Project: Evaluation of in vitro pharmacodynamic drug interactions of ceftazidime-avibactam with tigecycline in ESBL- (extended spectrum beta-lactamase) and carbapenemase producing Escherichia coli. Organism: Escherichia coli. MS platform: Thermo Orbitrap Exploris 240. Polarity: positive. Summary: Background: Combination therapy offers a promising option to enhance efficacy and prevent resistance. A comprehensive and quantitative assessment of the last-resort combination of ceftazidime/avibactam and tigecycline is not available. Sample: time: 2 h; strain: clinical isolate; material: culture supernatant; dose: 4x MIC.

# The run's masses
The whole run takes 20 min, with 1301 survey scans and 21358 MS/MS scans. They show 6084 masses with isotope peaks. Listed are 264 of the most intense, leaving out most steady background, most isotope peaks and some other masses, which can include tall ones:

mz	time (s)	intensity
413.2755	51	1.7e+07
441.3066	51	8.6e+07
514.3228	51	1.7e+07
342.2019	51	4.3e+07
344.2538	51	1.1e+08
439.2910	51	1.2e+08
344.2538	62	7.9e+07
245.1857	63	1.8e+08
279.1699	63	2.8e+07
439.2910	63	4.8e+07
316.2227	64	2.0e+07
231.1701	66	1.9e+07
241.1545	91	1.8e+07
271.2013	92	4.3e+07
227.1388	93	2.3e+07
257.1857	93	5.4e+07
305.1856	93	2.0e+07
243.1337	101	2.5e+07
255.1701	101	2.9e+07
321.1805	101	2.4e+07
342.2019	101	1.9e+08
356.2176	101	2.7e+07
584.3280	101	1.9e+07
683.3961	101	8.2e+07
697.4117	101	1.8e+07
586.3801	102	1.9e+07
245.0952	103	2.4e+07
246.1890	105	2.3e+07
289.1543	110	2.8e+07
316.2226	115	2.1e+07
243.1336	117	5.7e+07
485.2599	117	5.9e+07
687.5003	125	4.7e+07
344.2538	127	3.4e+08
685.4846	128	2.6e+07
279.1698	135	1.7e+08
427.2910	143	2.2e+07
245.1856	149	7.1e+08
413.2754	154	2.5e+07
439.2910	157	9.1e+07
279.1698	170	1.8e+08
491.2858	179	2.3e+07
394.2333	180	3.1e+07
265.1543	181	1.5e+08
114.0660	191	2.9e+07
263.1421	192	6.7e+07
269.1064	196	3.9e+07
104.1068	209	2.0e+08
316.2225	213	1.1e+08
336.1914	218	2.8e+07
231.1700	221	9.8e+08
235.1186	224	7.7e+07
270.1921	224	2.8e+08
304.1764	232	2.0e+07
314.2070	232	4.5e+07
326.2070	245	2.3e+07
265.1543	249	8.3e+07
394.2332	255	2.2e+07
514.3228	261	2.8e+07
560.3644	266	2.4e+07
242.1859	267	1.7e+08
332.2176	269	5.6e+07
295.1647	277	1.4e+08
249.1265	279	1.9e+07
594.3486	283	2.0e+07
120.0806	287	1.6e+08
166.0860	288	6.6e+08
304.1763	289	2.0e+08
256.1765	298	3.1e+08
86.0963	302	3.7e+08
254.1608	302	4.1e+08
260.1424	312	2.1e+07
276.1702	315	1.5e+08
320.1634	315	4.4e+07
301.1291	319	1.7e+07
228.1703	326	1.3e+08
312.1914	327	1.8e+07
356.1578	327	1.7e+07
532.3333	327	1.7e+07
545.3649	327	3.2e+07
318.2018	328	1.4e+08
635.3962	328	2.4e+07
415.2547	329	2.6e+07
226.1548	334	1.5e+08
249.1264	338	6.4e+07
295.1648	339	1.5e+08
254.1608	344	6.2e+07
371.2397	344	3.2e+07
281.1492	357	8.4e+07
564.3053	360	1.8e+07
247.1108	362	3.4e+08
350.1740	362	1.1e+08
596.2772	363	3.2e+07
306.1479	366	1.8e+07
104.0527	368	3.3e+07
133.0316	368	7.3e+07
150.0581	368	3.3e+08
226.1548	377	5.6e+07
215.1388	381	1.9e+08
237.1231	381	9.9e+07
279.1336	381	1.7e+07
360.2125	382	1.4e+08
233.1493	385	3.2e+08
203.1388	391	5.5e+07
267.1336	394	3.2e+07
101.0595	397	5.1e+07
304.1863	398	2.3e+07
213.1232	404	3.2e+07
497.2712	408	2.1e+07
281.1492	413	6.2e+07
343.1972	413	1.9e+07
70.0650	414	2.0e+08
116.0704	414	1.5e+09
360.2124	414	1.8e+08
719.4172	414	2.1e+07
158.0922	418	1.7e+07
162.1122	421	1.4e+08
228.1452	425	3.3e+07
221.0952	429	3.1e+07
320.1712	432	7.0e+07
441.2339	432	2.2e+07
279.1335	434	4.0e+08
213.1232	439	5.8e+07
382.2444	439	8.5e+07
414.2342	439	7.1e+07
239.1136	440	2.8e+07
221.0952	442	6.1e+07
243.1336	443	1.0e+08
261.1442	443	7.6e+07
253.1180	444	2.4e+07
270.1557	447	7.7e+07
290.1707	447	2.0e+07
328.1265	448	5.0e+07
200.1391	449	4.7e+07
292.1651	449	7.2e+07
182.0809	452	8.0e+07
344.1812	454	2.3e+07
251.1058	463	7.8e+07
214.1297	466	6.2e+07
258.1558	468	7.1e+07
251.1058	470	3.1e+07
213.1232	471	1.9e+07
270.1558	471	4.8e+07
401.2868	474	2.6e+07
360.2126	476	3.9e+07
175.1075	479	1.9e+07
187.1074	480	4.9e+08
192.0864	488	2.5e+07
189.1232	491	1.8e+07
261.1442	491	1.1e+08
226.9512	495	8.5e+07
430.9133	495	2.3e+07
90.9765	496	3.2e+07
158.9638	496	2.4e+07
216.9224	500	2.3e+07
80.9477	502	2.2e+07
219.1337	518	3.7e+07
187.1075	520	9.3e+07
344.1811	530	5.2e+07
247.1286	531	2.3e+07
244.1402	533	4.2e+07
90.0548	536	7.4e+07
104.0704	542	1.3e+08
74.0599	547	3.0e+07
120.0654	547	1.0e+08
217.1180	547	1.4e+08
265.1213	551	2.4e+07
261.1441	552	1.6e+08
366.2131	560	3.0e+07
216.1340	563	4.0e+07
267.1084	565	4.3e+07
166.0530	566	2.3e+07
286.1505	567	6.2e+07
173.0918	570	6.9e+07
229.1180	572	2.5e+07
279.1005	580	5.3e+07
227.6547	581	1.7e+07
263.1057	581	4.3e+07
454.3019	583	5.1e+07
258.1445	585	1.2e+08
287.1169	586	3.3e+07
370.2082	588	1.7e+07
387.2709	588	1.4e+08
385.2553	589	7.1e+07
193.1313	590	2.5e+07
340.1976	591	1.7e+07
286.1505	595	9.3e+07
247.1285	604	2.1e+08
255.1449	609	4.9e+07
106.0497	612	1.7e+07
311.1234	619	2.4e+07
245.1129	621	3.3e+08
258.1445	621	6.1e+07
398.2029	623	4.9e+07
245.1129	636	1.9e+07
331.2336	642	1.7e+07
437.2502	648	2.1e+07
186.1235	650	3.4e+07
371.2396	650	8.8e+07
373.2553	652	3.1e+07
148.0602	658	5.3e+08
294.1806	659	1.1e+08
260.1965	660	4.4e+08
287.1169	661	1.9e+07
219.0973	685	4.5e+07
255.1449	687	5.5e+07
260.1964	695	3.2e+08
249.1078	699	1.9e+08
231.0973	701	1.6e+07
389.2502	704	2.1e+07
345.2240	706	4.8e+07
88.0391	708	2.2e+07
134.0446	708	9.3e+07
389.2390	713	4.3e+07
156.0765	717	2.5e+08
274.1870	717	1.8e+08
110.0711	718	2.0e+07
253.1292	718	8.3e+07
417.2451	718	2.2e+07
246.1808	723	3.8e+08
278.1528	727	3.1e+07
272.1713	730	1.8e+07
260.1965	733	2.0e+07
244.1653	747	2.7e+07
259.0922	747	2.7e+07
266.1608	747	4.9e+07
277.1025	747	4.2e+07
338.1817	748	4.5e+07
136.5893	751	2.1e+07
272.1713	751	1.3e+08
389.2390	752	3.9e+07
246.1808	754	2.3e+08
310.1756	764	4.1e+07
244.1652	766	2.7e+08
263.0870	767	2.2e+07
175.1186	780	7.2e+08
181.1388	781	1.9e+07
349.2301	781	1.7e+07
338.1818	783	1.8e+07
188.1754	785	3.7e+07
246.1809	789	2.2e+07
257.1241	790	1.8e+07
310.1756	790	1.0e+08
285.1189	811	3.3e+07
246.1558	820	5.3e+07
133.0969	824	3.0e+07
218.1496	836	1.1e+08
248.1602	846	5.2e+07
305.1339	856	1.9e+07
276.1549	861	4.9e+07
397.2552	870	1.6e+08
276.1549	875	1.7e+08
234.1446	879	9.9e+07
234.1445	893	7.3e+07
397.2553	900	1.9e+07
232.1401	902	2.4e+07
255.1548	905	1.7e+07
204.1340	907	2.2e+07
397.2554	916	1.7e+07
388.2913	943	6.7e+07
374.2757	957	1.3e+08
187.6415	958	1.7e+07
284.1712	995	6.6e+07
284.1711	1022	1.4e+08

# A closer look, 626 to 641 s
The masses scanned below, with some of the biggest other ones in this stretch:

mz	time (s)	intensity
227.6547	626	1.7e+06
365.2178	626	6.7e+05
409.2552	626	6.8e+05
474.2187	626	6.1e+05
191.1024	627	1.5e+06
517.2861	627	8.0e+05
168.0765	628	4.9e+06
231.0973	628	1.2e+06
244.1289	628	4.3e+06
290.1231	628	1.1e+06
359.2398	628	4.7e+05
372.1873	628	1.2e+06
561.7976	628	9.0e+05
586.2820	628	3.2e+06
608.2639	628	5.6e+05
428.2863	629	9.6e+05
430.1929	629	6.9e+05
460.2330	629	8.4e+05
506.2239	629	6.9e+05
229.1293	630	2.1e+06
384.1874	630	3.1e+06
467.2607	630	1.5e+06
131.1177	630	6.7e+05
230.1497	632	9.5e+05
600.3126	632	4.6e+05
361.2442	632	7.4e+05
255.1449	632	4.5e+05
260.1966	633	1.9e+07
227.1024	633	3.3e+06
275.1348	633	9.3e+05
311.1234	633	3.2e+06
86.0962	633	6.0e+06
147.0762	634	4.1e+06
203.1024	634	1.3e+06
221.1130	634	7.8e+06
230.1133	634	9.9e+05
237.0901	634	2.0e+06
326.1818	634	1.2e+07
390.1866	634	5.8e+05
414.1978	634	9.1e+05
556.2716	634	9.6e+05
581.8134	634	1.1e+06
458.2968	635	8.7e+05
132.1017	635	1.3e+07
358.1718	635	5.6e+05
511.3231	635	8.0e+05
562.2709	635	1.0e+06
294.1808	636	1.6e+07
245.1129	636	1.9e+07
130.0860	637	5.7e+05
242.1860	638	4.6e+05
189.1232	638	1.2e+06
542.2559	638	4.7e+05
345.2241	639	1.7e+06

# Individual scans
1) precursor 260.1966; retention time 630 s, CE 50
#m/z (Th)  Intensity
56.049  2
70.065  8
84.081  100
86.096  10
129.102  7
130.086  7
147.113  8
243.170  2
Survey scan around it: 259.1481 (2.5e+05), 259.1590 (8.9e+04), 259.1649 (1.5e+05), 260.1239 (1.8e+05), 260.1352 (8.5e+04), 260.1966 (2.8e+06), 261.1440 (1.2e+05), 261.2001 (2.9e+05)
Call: Putatively H-Lys-Leu-OH (C12H25N3O3, [M+H]+): CC(C)CC(NC(=O)C(N)CCCCN)C(=O)O Isomers are not excluded.

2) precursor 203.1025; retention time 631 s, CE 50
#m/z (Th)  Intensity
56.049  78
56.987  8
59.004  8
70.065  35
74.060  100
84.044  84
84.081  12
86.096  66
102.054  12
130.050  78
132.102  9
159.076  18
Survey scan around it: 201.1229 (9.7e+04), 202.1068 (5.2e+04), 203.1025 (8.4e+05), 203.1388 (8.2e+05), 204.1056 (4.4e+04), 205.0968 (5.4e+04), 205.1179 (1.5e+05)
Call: Ion formula C8H15N2O4+; adduct and structure open.

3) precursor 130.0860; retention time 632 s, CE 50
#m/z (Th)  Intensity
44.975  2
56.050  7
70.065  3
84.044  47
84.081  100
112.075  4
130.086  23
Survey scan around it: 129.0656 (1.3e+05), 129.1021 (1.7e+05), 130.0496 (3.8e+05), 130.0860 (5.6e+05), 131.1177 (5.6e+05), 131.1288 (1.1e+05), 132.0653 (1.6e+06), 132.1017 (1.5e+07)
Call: Ion formula C6H12NO2+; adduct and structure open.

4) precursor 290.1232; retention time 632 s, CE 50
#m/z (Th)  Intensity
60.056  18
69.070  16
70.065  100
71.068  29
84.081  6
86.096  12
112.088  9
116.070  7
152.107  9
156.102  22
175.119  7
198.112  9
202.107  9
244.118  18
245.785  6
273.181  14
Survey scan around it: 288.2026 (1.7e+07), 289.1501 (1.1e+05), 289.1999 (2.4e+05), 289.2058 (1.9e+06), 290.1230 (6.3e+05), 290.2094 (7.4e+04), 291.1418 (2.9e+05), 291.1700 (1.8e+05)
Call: C12H20NO7+; most likely C12H19NO7 as [M+H]+. No structure assigned.

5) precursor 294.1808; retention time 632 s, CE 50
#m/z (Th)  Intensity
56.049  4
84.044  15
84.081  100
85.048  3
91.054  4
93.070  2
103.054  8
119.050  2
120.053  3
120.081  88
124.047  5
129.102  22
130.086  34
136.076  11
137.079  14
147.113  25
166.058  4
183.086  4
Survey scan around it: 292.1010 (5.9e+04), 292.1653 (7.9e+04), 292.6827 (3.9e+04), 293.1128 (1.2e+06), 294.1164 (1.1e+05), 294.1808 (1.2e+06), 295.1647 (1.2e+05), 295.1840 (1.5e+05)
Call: Ion formula C15H24N3O3+; adduct and structure open.

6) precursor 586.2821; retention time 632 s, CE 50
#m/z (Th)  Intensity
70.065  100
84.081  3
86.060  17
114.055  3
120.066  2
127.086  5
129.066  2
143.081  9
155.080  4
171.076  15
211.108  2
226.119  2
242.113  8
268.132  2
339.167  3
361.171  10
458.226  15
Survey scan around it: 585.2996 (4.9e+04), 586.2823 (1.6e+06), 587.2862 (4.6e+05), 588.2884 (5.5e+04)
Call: C24H40N7O10+; most likely C24H39N7O10 as [M+H]+. No structure assigned.

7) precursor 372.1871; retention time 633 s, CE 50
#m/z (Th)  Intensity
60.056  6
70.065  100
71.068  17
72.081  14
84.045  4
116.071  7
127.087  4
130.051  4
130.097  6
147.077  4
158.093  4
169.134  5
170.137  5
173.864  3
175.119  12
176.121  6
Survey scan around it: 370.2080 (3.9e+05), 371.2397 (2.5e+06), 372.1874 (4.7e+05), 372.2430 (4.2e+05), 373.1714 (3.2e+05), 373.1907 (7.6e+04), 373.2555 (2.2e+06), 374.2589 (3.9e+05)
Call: C15H26N5O6+; most likely C15H25N5O6 as [M+H]+. No structure assigned.
Possible structures for C15H25N5O6 [M+H]+ (probability): 0.20 CC(N)C(=O)NCC(=O)N1CCCC1C(=O)NC(CCC(N)=O)C(=O)O (in silico); 0.80 none of these

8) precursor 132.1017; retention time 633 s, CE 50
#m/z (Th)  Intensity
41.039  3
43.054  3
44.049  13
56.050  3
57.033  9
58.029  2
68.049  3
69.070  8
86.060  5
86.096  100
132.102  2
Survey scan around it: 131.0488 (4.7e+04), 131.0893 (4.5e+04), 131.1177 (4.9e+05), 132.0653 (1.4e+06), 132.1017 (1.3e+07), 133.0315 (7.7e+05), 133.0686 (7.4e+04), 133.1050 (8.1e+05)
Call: Formula C6H13NO2, ion [M+H]+. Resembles Leucine (CC(C)CC(N)C(=O)O) but not peak for peak; possibly an isomer. Alternative with the same formula: Norleucine (CCCCC(N)C(=O)O).

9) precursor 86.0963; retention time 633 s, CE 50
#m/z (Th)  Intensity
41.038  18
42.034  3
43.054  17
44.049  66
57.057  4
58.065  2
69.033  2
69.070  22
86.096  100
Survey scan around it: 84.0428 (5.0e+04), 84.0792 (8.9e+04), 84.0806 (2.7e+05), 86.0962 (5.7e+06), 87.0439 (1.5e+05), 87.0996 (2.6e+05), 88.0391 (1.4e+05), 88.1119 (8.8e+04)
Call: Ion formula C5H12N+; adduct and structure open. May be an in-source fragment.

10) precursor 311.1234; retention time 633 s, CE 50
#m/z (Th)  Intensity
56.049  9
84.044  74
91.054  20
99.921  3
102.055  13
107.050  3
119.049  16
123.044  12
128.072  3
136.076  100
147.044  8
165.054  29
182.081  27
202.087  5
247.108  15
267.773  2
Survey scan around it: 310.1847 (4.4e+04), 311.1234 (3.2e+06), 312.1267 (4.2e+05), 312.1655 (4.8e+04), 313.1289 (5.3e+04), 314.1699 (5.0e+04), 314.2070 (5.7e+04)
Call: alpha-Glutamyl-Tyrosine, C14H18N2O6, [M+H]+, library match (level 2). SMILES NC(CCC(=O)O)C(O)=NC(Cc1ccc(O)cc1)C(=O)O

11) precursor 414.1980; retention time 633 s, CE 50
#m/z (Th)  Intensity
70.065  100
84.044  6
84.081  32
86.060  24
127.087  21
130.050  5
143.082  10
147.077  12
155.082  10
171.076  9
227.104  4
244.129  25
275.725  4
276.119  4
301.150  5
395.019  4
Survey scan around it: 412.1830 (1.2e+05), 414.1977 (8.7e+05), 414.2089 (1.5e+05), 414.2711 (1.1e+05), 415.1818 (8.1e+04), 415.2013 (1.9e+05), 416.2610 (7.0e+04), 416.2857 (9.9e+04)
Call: C17H28N5O7+; most likely C17H27N5O7 as [M+H]+. No structure assigned. Likely class: Polypeptides.

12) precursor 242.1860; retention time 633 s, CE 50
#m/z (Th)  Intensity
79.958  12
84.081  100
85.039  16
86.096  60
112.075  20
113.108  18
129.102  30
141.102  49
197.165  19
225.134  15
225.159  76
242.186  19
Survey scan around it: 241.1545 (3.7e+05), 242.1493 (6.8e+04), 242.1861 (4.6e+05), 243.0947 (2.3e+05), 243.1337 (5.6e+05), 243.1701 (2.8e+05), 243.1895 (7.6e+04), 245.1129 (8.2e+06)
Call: C12H24N3O2+; most likely C12H23N3O2 as [M+H]+. No structure assigned.
Possible structures for C12H23N3O2 [M+H]+ (probability): 0.24 3-(4-aminobutyl)-6-(2-methylpropyl)piperazine-2,5-dione, CC(C)CC1NC(=O)C(CCCCN)NC1=O; 0.04 3-(4-aminobutyl)-6-[(2S)-butan-2-yl]piperazine-2,5-dione, CCC(C)C1NC(=O)C(CCCCN)NC1=O (in silico); 0.72 none of these

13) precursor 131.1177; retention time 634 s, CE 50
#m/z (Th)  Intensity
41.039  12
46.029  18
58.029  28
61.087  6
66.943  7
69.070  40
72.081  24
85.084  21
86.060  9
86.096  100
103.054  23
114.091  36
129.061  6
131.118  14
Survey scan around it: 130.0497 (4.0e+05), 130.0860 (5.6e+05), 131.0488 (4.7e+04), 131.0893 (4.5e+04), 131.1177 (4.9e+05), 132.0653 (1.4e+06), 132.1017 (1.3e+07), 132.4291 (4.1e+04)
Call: C6H15N2O+; most likely C6H14N2O as [M+H]+. No structure assigned.
Possible structures for C6H14N2O [M+H]+ (probability): 0.45 N-(5-aminopentyl)formamide, NCCCCCNC=O; 0.55 none of these

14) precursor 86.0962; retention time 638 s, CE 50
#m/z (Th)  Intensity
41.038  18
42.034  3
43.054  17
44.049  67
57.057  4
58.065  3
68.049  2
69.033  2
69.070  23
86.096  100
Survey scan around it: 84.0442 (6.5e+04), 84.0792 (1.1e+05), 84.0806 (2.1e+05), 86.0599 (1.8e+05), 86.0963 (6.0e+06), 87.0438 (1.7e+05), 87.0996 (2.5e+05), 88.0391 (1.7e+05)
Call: Ion formula C5H12N+; adduct and structure open. May be an in-source fragment.

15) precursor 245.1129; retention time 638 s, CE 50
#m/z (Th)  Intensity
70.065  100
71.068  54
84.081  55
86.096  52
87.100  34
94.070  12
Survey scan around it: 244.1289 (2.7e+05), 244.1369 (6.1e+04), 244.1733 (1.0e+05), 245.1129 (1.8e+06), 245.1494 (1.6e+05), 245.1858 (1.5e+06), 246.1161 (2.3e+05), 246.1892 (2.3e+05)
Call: C10H17N2O5+; most likely C10H16N2O5 as [M+H]+. No structure assigned. Likely class: Carboxylic acids and derivatives.
Possible structures for C10H16N2O5 [M+H]+ (probability): 0.26 Prolylglutamic acid, O=C(O)CCC(NC(=O)C1CCCN1)C(=O)O; 0.74 none of these

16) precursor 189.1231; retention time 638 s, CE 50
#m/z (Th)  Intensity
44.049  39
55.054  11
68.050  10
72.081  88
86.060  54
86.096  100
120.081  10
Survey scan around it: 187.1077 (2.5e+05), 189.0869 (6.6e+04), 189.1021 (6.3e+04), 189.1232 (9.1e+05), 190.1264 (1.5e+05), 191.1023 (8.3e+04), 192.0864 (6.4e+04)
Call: Ion formula C8H17N2O3+; adduct and structure open. May be an in-source fragment.

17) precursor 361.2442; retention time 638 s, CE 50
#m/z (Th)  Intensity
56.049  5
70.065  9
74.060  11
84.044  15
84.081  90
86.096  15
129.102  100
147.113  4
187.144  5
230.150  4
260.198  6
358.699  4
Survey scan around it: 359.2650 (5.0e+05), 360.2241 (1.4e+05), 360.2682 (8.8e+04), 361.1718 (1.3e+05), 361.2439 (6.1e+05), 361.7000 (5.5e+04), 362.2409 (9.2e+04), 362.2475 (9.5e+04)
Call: C16H33N4O5+; most likely C16H32N4O5 as [M+H]+. No structure assigned. Likely class: Polypeptides.
Possible structures for C16H32N4O5 [M+H]+ (probability): 0.27 Thr-Lys-Leu, CC(C)CC(NC(=O)C(CCCCN)NC(=O)C(N)C(C)O)C(=O)O; 0.05 Thr-Lys-Ile, CCC(C)C(NC(=O)C(CCCCN)NC(=O)C(N)C(C)O)C(=O)O; 0.68 none of these

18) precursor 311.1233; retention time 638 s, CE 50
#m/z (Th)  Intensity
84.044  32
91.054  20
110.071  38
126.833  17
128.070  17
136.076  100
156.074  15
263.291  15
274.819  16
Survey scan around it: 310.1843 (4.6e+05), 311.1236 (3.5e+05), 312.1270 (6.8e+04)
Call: C14H19N2O6+; most likely C14H18N2O6 as [M+H]+. No structure assigned.
Possible structures for C14H18N2O6 [M+H]+ (probability): 0.39 tyrosylglutamic acid, NC(Cc1ccc(O)cc1)C(=O)NC(CCC(=O)O)C(=O)O; 0.13 Glutamyltyrosine, NC(CCC(=O)NC(Cc1ccc(O)cc1)C(=O)O)C(=O)O; 0.06 alpha-Glutamyl-Tyrosine, NC(CCC(=O)O)C(=O)NC(Cc1ccc(O)cc1)C(=O)O; 0.42 none of these

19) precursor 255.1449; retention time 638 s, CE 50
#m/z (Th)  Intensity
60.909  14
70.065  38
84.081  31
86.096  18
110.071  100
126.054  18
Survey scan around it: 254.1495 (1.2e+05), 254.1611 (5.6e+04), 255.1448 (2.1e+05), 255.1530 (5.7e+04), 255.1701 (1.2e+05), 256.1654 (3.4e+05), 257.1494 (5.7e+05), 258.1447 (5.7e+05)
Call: C11H19N4O3+; most likely C11H18N4O3 as [M+H]+. No structure assigned.

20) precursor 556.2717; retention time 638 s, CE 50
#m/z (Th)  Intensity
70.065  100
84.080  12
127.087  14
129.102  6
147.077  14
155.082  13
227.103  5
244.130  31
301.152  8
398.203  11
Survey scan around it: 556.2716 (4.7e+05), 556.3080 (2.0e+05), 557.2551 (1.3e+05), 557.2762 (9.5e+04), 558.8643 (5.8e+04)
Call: C23H38N7O9+; most likely C23H37N7O9 as [M+H]+. No structure assigned.
Possible structures for C23H37N7O9 [M+H]+ (probability): 0.11 CC(O)C(NC(=O)CN)C(=O)N1CCCC1C(=O)NCC(=O)N1CCCC1C(=O)NC(CCC(N)=O)C(=O)O; 0.89 none of these

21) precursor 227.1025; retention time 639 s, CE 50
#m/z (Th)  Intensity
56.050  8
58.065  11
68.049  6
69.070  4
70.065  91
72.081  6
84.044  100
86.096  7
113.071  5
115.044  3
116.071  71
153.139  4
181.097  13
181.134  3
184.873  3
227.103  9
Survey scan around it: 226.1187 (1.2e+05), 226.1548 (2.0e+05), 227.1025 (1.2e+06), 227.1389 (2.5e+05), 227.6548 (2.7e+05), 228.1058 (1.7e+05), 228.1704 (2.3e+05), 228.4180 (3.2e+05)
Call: [M+H]+, C10H14N2O4, O=C1CCC(C(=O)N2CCCC2C(=O)O)N1, PyroGlu-Pro [level 2]

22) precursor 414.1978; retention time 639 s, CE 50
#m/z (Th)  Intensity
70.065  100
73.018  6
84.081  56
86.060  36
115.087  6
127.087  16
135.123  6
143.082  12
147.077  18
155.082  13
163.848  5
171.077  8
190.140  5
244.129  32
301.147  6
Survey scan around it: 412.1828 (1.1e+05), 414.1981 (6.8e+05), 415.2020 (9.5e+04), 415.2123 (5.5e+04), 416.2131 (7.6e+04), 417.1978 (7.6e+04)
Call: C17H28N5O7+; most likely C17H27N5O7 as [M+H]+. No structure assigned.

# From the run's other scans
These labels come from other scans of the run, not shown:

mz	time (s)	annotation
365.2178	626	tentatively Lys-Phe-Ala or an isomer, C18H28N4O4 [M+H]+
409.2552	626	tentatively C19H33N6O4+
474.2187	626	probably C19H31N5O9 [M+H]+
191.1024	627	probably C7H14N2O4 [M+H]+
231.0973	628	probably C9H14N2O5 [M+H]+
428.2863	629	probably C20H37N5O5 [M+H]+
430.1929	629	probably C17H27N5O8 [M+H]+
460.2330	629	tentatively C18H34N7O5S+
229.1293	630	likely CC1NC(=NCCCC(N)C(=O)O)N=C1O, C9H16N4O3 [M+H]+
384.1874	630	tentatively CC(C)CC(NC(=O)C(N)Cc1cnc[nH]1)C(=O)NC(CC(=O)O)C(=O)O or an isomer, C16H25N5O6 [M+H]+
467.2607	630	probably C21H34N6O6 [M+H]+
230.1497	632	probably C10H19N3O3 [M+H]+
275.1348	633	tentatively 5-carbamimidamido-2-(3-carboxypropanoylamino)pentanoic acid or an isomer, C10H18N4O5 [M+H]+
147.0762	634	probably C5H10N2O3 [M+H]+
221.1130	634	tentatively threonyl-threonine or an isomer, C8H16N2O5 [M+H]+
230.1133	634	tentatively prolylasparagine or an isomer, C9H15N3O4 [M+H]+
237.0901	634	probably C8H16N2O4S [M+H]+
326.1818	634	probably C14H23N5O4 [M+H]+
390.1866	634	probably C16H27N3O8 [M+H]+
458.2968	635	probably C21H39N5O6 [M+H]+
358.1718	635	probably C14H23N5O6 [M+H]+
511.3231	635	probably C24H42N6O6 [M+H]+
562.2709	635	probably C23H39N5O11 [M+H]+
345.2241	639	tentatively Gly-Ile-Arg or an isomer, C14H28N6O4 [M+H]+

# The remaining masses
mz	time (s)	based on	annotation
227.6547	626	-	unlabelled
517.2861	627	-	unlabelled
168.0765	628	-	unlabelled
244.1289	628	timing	probably [M+NH4]+ of the molecule that gives 227.1024 (putatively PyroGlu-Pro)
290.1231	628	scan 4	probably C12H19NO7 [M+H]+
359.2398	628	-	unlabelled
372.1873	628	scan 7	probably C15H25N5O6 [M+H]+
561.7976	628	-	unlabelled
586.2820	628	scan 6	probably C24H39N7O10 [M+H]+
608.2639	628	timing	probably [M+Na]+ of the molecule that gives 586.2820 (C24H39N7O10)
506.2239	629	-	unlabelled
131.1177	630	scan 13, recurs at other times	probably C6H14N2O [M+H]+ (perhaps background, or a peak's tail)
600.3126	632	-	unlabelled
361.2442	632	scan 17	probably C16H32N4O5 [M+H]+
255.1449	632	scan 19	probably C11H18N4O3 [M+H]+
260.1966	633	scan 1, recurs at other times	putatively H-Lys-Leu-OH or an isomer, C12H25N3O3 [M+H]+ (perhaps background, or a peak's tail)
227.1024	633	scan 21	putatively PyroGlu-Pro, C10H14N2O4 [M+H]+
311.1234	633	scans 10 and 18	putatively alpha-Glutamyl-Tyrosine, C14H18N2O6 [M+H]+
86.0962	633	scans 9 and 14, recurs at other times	C5H12N+ (perhaps background, or a peak's tail)
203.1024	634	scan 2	C8H15N2O4+
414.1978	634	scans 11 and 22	probably C17H27N5O7 [M+H]+
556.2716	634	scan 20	probably C23H37N7O9 [M+H]+
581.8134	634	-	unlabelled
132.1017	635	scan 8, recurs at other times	tentatively Leucine or an isomer, C6H13NO2 [M+H]+ (perhaps background, or a peak's tail)
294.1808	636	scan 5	C15H24N3O3+
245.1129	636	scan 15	probably C10H16N2O5 [M+H]+
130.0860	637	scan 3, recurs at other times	C6H12NO2+ (perhaps background, or a peak's tail)
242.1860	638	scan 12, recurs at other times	probably C12H23N3O2 [M+H]+ (perhaps background, or a peak's tail)
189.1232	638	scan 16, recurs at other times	C8H17N2O3+ (perhaps background, or a peak's tail)
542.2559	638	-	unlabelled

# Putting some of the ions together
- At 628 s, 2 masses probably come from one molecule, C24H39N7O10: 586.2820 [M+H]+ and 608.2639 [M+Na]+.
- At 633 s, 2 masses probably come from one molecule, putatively PyroGlu-Pro (C10H14N2O4): 227.1024 [M+H]+ and 244.1289 [M+NH4]+.